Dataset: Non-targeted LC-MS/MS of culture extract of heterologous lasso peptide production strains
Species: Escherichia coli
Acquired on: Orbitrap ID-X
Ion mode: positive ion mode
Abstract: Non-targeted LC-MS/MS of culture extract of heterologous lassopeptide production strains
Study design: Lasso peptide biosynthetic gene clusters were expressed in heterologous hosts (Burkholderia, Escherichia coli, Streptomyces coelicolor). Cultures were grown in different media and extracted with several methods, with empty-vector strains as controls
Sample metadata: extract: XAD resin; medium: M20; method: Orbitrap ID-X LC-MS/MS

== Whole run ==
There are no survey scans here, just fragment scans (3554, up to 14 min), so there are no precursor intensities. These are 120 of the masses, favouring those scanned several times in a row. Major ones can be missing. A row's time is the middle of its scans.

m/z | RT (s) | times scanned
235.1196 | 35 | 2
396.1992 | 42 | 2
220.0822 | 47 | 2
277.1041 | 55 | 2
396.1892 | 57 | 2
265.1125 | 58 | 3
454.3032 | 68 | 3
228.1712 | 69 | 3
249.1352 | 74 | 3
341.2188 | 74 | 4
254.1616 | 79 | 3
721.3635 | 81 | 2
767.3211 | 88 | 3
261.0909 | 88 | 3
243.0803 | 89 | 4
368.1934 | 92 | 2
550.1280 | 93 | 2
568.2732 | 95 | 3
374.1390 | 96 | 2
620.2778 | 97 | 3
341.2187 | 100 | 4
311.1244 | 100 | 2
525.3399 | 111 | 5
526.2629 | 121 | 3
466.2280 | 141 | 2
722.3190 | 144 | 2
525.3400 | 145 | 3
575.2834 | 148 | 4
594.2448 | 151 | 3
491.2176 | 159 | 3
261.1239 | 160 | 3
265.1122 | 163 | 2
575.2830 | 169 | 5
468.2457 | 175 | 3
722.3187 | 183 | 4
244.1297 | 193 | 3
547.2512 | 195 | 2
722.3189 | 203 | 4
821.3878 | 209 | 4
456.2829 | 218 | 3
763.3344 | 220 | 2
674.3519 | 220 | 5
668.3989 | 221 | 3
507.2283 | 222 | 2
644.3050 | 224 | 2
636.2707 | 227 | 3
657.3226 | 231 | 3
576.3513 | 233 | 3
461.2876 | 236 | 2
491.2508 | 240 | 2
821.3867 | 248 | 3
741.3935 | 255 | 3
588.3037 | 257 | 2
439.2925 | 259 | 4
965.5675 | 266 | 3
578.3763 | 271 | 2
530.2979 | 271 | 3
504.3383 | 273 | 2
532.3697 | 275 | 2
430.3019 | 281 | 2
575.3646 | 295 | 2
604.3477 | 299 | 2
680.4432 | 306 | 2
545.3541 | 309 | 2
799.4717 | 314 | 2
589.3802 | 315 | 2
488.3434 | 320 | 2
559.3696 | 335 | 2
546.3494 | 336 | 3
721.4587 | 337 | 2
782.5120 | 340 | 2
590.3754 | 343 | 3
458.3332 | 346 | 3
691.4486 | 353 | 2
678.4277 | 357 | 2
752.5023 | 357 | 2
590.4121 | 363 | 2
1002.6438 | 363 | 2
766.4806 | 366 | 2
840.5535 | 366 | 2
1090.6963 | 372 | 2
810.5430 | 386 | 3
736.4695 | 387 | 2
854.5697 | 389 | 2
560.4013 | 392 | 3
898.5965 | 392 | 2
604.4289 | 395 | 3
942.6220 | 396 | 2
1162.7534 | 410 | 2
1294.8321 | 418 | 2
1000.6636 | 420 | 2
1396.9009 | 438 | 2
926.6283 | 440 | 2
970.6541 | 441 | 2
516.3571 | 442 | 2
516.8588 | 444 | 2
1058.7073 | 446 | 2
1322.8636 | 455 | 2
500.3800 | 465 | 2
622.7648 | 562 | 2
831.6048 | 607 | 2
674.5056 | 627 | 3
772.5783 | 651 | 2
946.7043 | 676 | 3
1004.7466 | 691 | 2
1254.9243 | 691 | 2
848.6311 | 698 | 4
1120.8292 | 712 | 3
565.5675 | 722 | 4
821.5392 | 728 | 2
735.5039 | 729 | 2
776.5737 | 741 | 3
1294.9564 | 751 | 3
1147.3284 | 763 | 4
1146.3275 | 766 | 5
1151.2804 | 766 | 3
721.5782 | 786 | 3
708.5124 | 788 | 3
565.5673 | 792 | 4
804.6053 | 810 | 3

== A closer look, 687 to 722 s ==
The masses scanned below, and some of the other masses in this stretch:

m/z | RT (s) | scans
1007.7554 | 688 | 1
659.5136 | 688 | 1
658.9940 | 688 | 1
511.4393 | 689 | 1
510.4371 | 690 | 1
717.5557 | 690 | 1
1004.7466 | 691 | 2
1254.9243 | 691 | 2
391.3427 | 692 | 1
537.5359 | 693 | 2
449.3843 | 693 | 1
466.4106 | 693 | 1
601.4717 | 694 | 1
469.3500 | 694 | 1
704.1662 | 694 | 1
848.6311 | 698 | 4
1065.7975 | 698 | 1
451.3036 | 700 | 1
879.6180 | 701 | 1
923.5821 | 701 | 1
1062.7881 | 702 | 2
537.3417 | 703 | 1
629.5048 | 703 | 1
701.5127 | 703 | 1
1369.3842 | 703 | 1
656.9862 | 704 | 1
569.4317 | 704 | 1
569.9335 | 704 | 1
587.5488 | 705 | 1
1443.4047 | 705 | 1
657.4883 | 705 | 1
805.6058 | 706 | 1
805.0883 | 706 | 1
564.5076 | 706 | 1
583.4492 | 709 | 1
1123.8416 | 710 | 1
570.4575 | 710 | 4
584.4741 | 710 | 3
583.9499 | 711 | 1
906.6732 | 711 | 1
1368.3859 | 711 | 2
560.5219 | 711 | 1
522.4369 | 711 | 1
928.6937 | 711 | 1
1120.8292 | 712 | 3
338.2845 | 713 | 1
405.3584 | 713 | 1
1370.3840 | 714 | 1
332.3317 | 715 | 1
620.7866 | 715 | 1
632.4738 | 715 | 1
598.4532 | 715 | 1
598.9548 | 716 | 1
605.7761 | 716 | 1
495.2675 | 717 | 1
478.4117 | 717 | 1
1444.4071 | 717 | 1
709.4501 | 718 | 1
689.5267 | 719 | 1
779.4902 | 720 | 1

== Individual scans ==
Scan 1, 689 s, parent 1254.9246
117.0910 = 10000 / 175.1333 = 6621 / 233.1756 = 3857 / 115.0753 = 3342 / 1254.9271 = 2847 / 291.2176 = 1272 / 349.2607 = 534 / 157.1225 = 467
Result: Likely CC(O)COC(C)COC(C)COC(C)COC(C)COC(C)COC(C)COC(C)COC(C)COC(C)COC(C)COC(C)COC(C)COC(C)COC(C)COC(C)COC(C)COC(C)COC(C)COC(C)COC(C)CO (C63H128O22, [M+NH4]+). (p = 0.73).
Annotated peaks: 1254.9271: C63H132NO22+ (precursor) | 291.2176: C15H31O5+ | 233.1756: C12H25O4+ | 175.1333: C9H19O3+ | 157.1225: C9H17O2+ | 117.0910: C6H13O2+ | 115.0753: C6H11O2+
Chance of each structure for C63H128O22 [M+NH4]+: CC(O)COC(C)COC(C)COC(C)COC(C)COC(C)COC(C)COC(C)COC(C)COC(C)COC(C)COC(C)COC(C)COC(C)COC(C)COC(C)COC(C)COC(C)COC(C)COC(C)COC(C)CO 0.73 | something else 0.27

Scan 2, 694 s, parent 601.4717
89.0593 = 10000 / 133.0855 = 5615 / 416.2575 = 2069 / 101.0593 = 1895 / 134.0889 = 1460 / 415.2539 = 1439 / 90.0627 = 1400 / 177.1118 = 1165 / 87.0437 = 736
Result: Likely Polidocanol, CCCCCCCCCCCCOCCOCCOCCOCCOCCOCCOCCOCCOCCO or a close isomer (C30H62O10, [M+NH4]+). What was isolated is the M+1 isotope of that ion. (p = 0.77)

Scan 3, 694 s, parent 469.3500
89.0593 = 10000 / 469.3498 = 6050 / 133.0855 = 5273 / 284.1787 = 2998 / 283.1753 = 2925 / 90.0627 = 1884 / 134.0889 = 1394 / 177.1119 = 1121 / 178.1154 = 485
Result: Best ion formula, uncertain: C25H50NaO6+. (p = 0.53)

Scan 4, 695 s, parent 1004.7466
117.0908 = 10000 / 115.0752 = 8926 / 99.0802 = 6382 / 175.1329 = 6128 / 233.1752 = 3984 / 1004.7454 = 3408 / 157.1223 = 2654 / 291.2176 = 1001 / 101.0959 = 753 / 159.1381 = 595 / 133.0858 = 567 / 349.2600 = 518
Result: Likely formula C51H102O17 ([M+NH4]+, ion C51H106NO17+). (p = 0.75).
Annotated peaks: 1004.7454: C51H106NO17+ (precursor) | 349.2600: C18H37O6+ | 291.2176: C15H31O5+ | 233.1752: C12H25O4+ | 175.1329: C9H19O3+ | 159.1381: C9H19O2+ | 157.1223: C9H17O2+ | 117.0908: C6H13O2+ | 115.0752: C6H11O2+ | 101.0959: C6H13O+ | 99.0802: C6H11O+

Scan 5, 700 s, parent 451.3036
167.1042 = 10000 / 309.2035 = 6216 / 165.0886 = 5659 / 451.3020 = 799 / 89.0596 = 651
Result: Best ion formula, uncertain: C24H44NaO6+. (p = 0.69).
Annotated peaks: 451.3020: C24H44NaO6+ (precursor) | 309.2035: C16H30NaO4+ | 167.1042: C8H16NaO2+ | 165.0886: C8H14NaO2+

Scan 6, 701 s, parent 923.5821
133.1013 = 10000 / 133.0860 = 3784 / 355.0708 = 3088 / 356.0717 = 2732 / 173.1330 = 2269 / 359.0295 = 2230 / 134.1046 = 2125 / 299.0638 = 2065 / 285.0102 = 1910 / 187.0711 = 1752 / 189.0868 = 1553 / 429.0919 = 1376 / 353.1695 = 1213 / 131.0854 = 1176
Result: Fragments with one fitting formula: 173.1330 C13H17+, 131.0854 C10H11+.

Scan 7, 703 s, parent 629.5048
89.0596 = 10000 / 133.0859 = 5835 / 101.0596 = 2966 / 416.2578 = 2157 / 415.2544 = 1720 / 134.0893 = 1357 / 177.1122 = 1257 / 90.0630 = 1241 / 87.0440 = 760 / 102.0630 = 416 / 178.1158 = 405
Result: Fragments with one fitting formula: 101.0596 C5H9O2+, 89.0596 C4H9O2+, 87.0440 C4H7O2+.

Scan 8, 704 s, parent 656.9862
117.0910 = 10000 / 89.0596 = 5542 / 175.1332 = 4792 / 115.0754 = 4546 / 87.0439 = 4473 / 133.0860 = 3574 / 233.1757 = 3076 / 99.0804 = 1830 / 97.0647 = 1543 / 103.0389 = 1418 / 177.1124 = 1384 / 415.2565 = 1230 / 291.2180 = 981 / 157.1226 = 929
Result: Fragments with one fitting formula: 157.1226 C9H17O2+, 117.0910 C6H13O2+, 115.0754 C6H11O2+, 103.0389 C4H7O3+, 99.0804 C6H11O+, 97.0647 C6H9O+, 89.0596 C4H9O2+, 87.0439 C4H7O2+.

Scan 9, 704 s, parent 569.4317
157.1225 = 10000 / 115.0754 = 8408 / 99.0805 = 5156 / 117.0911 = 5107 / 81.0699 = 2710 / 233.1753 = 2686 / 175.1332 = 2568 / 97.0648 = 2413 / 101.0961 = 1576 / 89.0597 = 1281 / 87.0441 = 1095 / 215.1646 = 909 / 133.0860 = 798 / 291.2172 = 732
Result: Fragments with one fitting formula: 157.1225 C9H17O2+, 117.0911 C6H13O2+, 115.0754 C6H11O2+, 101.0961 C6H13O+, 99.0805 C6H11O+, 97.0648 C6H9O+, 89.0597 C4H9O2+, 87.0441 C4H7O2+, 81.0699 C6H9+. Tentative formulas, best first: C35H57N2O4+ 0.42.

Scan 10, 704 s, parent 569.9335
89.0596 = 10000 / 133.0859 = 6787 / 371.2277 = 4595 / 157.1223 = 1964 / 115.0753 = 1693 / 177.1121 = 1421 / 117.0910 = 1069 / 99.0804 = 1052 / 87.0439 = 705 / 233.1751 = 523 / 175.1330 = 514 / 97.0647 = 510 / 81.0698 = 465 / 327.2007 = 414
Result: Fragments with one fitting formula: 157.1223 C9H17O2+, 117.0910 C6H13O2+, 115.0753 C6H11O2+, 99.0804 C6H11O+, 97.0647 C6H9O+, 89.0596 C4H9O2+, 87.0439 C4H7O2+.

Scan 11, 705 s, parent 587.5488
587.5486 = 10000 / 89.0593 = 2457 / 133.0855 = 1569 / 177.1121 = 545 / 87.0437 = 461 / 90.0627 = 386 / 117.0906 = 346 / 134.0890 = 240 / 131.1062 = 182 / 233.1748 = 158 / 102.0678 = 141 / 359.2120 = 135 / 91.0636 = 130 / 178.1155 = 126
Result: Tentatively N-[2-(hexadecanoylamino)ethyl]octadecanamide, CCCCCCCCCCCCCCCCCC(=O)NCCNC(=O)CCCCCCCCCCCCCCC or a related isomer (C36H72N2O2, [M+Na]+). Another ion of the same compound would help confirm this. (p = 0.53).
Annotated peaks: 587.5486: C36H72N2NaO2+ (precursor) | 131.1062: C7H15O2+ | 117.0906: C6H13O2+ | 87.0437: C4H7O2+

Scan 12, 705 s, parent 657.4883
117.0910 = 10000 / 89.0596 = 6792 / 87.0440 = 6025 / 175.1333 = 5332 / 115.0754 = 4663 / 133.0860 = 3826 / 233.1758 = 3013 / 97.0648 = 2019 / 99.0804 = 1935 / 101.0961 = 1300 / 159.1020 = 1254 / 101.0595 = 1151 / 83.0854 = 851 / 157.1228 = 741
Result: Fragments with one fitting formula: 159.1020 C8H15O3+, 157.1228 C9H17O2+, 117.0910 C6H13O2+, 115.0754 C6H11O2+, 101.0961 C6H13O+, 101.0595 C5H9O2+, 99.0804 C6H11O+, 97.0648 C6H9O+, 89.0596 C4H9O2+, 87.0440 C4H7O2+, 83.0854 C6H11+.

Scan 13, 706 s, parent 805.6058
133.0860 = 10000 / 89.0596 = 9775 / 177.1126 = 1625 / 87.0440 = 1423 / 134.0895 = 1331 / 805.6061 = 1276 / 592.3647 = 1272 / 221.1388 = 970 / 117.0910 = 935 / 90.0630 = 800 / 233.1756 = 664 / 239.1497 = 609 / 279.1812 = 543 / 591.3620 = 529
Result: Fragments with one fitting formula: 117.0910 C6H13O2+, 89.0596 C4H9O2+, 87.0440 C4H7O2+.

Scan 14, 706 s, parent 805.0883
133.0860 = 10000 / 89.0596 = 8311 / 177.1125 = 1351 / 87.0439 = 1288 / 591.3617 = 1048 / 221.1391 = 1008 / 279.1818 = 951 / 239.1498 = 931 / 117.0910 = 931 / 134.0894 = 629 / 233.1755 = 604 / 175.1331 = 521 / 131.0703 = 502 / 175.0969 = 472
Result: Fragments with one fitting formula: 131.0703 C6H11O3+, 117.0910 C6H13O2+, 89.0596 C4H9O2+, 87.0439 C4H7O2+.

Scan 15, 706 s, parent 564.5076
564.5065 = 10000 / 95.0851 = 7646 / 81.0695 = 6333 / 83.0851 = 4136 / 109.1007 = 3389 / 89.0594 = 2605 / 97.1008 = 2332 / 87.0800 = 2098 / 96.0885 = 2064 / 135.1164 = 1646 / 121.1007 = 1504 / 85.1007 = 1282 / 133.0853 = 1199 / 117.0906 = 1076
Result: Fragments with one fitting formula: 135.1164 C10H15+, 121.1007 C9H13+, 109.1007 C8H13+, 97.1008 C7H13+, 95.0851 C7H11+, 89.0594 C4H9O2+, 85.1007 C6H13+, 83.0851 C6H11+, 81.0695 C6H9+.

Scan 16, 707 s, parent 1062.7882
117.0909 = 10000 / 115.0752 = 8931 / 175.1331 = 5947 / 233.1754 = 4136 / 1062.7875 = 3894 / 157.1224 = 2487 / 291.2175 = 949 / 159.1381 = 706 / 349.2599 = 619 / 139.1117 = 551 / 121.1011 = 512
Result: Fragments with one fitting formula: 159.1381 C9H19O2+, 157.1224 C9H17O2+, 139.1117 C9H15O+, 121.1011 C9H13+, 117.0909 C6H13O2+, 115.0752 C6H11O2+.

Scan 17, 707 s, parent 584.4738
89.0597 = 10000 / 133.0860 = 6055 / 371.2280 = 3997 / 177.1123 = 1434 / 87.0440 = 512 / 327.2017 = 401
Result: Tentatively CCCCCCCCCCCCCCOCCOCCOCCOCCOCCOCCOCCOCCO or a related isomer (C30H62O9, [M+NH4]+). (p = 0.60).
Annotated peaks: 371.2280: C16H35O9+ | 327.2017: C14H31O8+ | 177.1123: C8H17O4+ | 89.0597: C4H9O2+ | 87.0440: C4H7O2+

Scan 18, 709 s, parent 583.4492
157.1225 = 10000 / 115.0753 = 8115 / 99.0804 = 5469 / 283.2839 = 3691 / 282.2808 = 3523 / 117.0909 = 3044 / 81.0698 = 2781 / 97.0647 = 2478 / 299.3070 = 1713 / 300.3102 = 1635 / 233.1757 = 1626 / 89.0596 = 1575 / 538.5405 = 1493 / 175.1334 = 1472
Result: Fragments with one fitting formula: 157.1225 C9H17O2+, 117.0909 C6H13O2+, 115.0753 C6H11O2+, 99.0804 C6H11O+, 97.0647 C6H9O+, 89.0596 C4H9O2+, 81.0698 C6H9+. Tentative formulas, best first: C36H59N2O4+ 0.12.

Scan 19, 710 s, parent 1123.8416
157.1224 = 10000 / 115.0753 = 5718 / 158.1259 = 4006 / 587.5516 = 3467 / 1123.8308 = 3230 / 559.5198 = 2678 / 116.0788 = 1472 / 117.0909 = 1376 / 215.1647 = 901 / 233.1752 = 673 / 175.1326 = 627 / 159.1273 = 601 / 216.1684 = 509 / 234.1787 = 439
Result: Fragments with one fitting formula: 157.1224 C9H17O2+, 117.0909 C6H13O2+, 115.0753 C6H11O2+.

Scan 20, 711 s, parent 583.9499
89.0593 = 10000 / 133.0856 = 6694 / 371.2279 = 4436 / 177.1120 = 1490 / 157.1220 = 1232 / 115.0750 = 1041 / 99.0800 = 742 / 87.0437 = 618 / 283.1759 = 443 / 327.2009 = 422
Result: Fragments with one fitting formula: 157.1220 C9H17O2+, 89.0593 C4H9O2+, 87.0437 C4H7O2+.

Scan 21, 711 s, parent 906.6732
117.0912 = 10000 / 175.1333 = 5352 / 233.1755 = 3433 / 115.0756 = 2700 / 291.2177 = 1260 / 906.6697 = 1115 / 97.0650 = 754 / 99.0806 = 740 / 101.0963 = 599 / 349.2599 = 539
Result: Tentatively CC(O)COC(C)COC(C)COC(C)COC(C)COC(C)COC(C)COC(C)COC(C)COC(C)COC(C)COC(C)COC(C)COC(C)COC(C)CO or a related isomer (C45H92O16, [M+NH4]+). (p = 0.52). Likely class: Organooxygen compounds.
Annotated peaks: 906.6697: C45H96NO16+ (precursor) | 349.2599: C18H37O6+ | 291.2177: C15H31O5+ | 233.1755: C12H25O4+ | 175.1333: C9H19O3+ | 117.0912: C6H13O2+ | 115.0756: C6H11O2+ | 101.0963: C6H13O+ | 99.0806: C6H11O+ | 97.0650: C6H9O+
Chance of each structure for C45H92O16 [M+NH4]+: CC(O)COC(C)COC(C)COC(C)COC(C)COC(C)COC(C)COC(C)COC(C)COC(C)COC(C)COC(C)COC(C)COC(C)COC(C)CO 0.45 | something else 0.55

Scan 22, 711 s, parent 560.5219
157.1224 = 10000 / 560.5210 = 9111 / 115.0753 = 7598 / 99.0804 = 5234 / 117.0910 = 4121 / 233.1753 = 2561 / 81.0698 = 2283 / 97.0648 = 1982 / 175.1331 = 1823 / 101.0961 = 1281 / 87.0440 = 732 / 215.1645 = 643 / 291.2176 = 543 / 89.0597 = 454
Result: Fragments with one fitting formula: 157.1224 C9H17O2+, 117.0910 C6H13O2+, 115.0753 C6H11O2+, 101.0961 C6H13O+, 99.0804 C6H11O+, 97.0648 C6H9O+, 87.0440 C4H7O2+, 81.0698 C6H9+.

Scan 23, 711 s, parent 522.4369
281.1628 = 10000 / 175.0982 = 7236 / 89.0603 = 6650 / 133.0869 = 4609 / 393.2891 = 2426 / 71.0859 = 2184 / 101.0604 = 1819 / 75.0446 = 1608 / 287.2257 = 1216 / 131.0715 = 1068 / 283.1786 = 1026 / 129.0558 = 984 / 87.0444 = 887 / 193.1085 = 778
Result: Best ion formula, uncertain: C28H60NO7+. Another ion of the same compound would help confirm this.

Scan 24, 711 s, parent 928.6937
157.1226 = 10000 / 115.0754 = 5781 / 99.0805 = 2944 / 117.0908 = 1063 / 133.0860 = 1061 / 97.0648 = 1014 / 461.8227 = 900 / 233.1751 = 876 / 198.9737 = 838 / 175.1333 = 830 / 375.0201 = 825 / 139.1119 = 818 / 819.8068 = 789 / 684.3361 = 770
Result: Fragments with one fitting formula: 157.1226 C9H17O2+, 139.1119 C9H15O+, 117.0908 C6H13O2+, 115.0754 C6H11O2+, 99.0805 C6H11O+, 97.0648 C6H9O+.

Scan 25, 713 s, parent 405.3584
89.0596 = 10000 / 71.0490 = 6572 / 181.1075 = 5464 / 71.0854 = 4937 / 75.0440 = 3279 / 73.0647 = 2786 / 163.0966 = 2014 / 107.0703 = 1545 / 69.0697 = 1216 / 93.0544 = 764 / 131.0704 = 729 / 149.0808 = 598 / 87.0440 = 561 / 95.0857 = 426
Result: Tentatively 1-(1-methoxy-3-octoxypropan-2-yl)oxy-3-octoxypropan-2-ol, CCCCCCCCOCC(O)COC(COC)COCCCCCCCC or a related isomer (C23H48O5, [M+H]+). (p = 0.51). Likely class: Glycerolipids.
Annotated peaks: 181.1075: C7H17O5+ | 163.0966: C7H15O4+ | 149.0808: C6H13O4+ | 131.0704: C6H11O3+ | 107.0703: C4H11O3+ | 95.0857: C7H11+ | 93.0544: C3H9O3+ | 87.0440: C4H7O2+ | 75.0440: C3H7O2+ | 73.0647: C4H9O+ | 71.0854: C5H11+ | 71.0490: C4H7O+ | 69.0697: C5H9+

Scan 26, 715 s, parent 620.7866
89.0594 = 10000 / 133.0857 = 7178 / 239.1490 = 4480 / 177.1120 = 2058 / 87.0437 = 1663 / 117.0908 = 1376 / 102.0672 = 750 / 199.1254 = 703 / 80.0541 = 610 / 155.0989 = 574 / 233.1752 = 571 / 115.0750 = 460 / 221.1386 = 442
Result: Fragments with one fitting formula: 117.0908 C6H13O2+, 89.0594 C4H9O2+, 87.0437 C4H7O2+.

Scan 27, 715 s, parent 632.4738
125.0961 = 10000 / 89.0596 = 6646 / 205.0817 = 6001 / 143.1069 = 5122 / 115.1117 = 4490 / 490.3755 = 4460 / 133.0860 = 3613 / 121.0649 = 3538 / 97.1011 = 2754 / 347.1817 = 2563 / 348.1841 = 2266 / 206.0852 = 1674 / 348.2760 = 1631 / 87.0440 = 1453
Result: Best ion formula, uncertain: C34H66NO9+. (p = 0.51).
Annotated peaks: 490.3755: C26H52NO7+ | 348.2760: C18H38NO5+ | 143.1069: C8H15O2+ | 125.0961: C8H13O+ | 121.0649: C8H9O+ | 115.1117: C7H15O+ | 97.1011: C7H13+ | 87.0440: C4H7O2+

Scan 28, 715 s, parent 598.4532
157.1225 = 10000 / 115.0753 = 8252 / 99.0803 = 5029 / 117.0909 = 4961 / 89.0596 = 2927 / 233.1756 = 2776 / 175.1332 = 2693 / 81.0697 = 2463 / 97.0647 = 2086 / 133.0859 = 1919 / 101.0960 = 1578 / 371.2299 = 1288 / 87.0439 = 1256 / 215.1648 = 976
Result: Likely formula C30H60O10 ([M+NH4]+, ion C30H64NO10+). (p = 0.88).
Annotated peaks: 233.1756: C12H25O4+ | 215.1648: C12H23O3+ | 175.1332: C9H19O3+ | 157.1225: C9H17O2+ | 117.0909: C6H13O2+ | 115.0753: C6H11O2+ | 101.0960: C6H13O+ | 99.0803: C6H11O+ | 97.0647: C6H9O+ | 89.0596: C4H9O2+ | 87.0439: C4H7O2+ | 81.0697: C6H9+
Chance of each structure for C30H60O10 [M+NH4]+: C=CCOCC(C)OCC(C)OCC(C)OCC(C)OCC(C)OCC(C)OCC(C)OCC(C)OCC(C)O (in silico) 0.16 | C=CCOC(C)COC(C)COC(C)COC(C)COC(C)COC(C)COC(C)COC(C)COC(C)CO (in silico) 0.04 | 1,5,9,13,17,21,25,29,33,37-decaoxacyclotetracontane, C1COCCCOCCCOCCCOCCCOCCCOCCCOCCCOCCCOCCCOC1 0.03 | something else 0.77

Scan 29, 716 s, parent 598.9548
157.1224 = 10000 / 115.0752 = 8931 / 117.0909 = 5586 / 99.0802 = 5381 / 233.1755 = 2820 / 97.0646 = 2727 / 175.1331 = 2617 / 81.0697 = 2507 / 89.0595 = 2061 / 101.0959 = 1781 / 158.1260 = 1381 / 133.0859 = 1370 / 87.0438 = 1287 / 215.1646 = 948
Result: Fragments with one fitting formula: 157.1224 C9H17O2+, 117.0909 C6H13O2+, 115.0752 C6H11O2+, 101.0959 C6H13O+, 99.0802 C6H11O+, 97.0646 C6H9O+, 89.0595 C4H9O2+, 87.0438 C4H7O2+, 81.0697 C6H9+.

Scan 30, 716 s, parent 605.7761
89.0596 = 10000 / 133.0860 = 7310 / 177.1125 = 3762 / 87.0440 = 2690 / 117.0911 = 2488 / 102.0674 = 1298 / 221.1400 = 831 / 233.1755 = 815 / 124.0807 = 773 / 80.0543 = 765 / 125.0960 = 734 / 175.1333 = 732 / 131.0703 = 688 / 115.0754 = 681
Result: Fragments with one fitting formula: 131.0703 C6H11O3+, 125.0960 C8H13O+, 117.0911 C6H13O2+, 115.0754 C6H11O2+, 89.0596 C4H9O2+, 87.0440 C4H7O2+.

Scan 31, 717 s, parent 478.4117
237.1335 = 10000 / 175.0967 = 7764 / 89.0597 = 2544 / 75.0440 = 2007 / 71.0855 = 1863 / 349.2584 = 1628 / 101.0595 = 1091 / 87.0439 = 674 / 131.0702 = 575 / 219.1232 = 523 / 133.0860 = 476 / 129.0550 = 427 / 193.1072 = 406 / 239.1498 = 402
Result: Likely formula C26H52O6 ([M+NH4]+, ion C26H56NO6+). (p = 0.80).
Annotated peaks: 349.2584: C18H37O6+ | 239.1498: C10H23O6+ | 237.1335: C10H21O6+ | 219.1232: C10H19O5+ | 193.1072: C8H17O5+ | 175.0967: C8H15O4+ | 131.0702: C6H11O3+ | 129.0550: C6H9O3+ | 101.0595: C5H9O2+ | 87.0439: C4H7O2+ | 75.0440: C3H7O2+ | 71.0855: C5H11+

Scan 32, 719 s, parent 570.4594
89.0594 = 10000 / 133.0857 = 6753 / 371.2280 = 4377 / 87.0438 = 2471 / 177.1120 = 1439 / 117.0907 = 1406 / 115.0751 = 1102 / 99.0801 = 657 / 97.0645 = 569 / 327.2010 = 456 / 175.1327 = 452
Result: Best ion formula, uncertain: C29H64NO9+. (p = 0.55).
Annotated peaks: 371.2280: C16H35O9+ | 327.2010: C14H31O8+ | 177.1120: C8H17O4+ | 175.1327: C9H19O3+ | 117.0907: C6H13O2+ | 115.0751: C6H11O2+ | 99.0801: C6H11O+ | 97.0645: C6H9O+ | 89.0594: C4H9O2+ | 87.0438: C4H7O2+

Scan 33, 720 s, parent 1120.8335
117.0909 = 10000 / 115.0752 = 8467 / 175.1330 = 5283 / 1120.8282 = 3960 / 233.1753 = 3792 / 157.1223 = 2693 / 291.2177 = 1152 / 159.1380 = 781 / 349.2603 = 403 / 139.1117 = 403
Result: Fragments with one fitting formula: 159.1380 C9H19O2+, 157.1223 C9H17O2+, 117.0909 C6H13O2+, 115.0752 C6H11O2+.

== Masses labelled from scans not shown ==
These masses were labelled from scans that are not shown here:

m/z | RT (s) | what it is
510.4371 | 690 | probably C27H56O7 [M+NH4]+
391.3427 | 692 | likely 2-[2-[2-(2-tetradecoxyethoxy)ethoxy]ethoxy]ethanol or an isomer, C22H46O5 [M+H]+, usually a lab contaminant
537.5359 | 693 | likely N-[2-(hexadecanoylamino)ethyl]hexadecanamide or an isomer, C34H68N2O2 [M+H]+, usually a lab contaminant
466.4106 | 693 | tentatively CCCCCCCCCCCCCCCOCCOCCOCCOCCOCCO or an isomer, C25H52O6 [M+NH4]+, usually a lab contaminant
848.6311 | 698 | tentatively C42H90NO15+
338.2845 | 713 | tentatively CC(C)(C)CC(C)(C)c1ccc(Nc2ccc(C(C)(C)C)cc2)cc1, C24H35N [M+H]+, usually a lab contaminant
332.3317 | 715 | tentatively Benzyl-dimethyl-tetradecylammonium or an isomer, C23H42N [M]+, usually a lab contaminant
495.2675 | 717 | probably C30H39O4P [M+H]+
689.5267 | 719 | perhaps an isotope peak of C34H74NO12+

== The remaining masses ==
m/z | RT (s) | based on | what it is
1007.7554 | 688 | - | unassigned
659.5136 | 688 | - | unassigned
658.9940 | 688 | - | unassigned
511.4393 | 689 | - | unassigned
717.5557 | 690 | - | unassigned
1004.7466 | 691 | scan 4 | probably C51H102O17 [M+NH4]+
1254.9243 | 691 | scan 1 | likely CC(O)COC(C)COC(C)COC(C)COC(C)COC(C)COC(C)COC(C)COC(C)COC(C)COC(C)COC(C)COC(C)COC(C)COC(C)COC(C)COC(C)COC(C)COC(C)COC(C)COC(C)CO, C63H128O22 [M+NH4]+, usually a lab contaminant
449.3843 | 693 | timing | probably [M+H]+ of the molecule that gives 466.4106 (tentatively CCCCCCCCCCCCCCCOCCOCCOCCOCCOCCO or an isomer), usually a lab contaminant
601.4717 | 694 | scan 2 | perhaps an isotope peak of C30H66NO10+
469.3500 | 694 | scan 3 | tentatively C25H50NaO6+
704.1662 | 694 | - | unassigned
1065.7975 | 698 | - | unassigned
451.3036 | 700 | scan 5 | tentatively C24H44NaO6+
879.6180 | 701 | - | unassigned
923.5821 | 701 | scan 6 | unassigned
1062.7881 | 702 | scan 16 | unassigned
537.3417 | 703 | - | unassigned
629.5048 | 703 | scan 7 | unassigned
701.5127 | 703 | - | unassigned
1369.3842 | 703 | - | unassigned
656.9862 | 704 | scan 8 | unassigned
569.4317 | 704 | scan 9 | unassigned
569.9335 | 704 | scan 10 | unassigned
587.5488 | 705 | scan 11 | tentatively N-[2-(hexadecanoylamino)ethyl]octadecanamide or an isomer, C36H72N2O2 [M+Na]+, usually a lab contaminant
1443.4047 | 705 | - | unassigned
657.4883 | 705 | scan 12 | unassigned
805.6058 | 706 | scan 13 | unassigned
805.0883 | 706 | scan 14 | unassigned
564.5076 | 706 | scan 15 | unassigned
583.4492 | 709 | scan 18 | unassigned
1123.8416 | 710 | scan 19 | unassigned
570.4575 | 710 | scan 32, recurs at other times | tentatively C29H64NO9+ (perhaps background, or a peak's tail)
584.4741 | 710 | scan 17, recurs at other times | tentatively CCCCCCCCCCCCCCOCCOCCOCCOCCOCCOCCOCCOCCO or an isomer, C30H62O9 [M+NH4]+, usually a lab contaminant (perhaps background, or a peak's tail)
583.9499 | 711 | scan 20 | unassigned
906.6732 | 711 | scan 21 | tentatively CC(O)COC(C)COC(C)COC(C)COC(C)COC(C)COC(C)COC(C)COC(C)COC(C)COC(C)COC(C)COC(C)COC(C)COC(C)CO or an isomer, C45H92O16 [M+NH4]+, usually a lab contaminant
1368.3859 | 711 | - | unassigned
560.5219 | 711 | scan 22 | unassigned
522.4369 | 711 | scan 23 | tentatively C28H60NO7+
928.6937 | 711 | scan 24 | unassigned
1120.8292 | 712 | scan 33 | unassigned
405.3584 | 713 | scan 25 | tentatively 1-(1-methoxy-3-octoxypropan-2-yl)oxy-3-octoxypropan-2-ol or an isomer, C23H48O5 [M+H]+
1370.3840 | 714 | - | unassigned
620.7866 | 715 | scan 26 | unassigned
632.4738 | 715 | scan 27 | tentatively C34H66NO9+
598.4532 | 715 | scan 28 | probably C30H60O10 [M+NH4]+
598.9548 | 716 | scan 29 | unassigned
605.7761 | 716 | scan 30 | unassigned
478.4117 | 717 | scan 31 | probably C26H52O6 [M+NH4]+
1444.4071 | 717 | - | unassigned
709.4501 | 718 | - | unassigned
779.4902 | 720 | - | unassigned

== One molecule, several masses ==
- At 693 s, 2 masses probably come from one molecule, tentatively CCCCCCCCCCCCCCCOCCOCCOCCOCCOCCO or an isomer (C25H52O6), usually a lab contaminant: 466.4106 [M+NH4]+ and 449.3843 [M+H]+.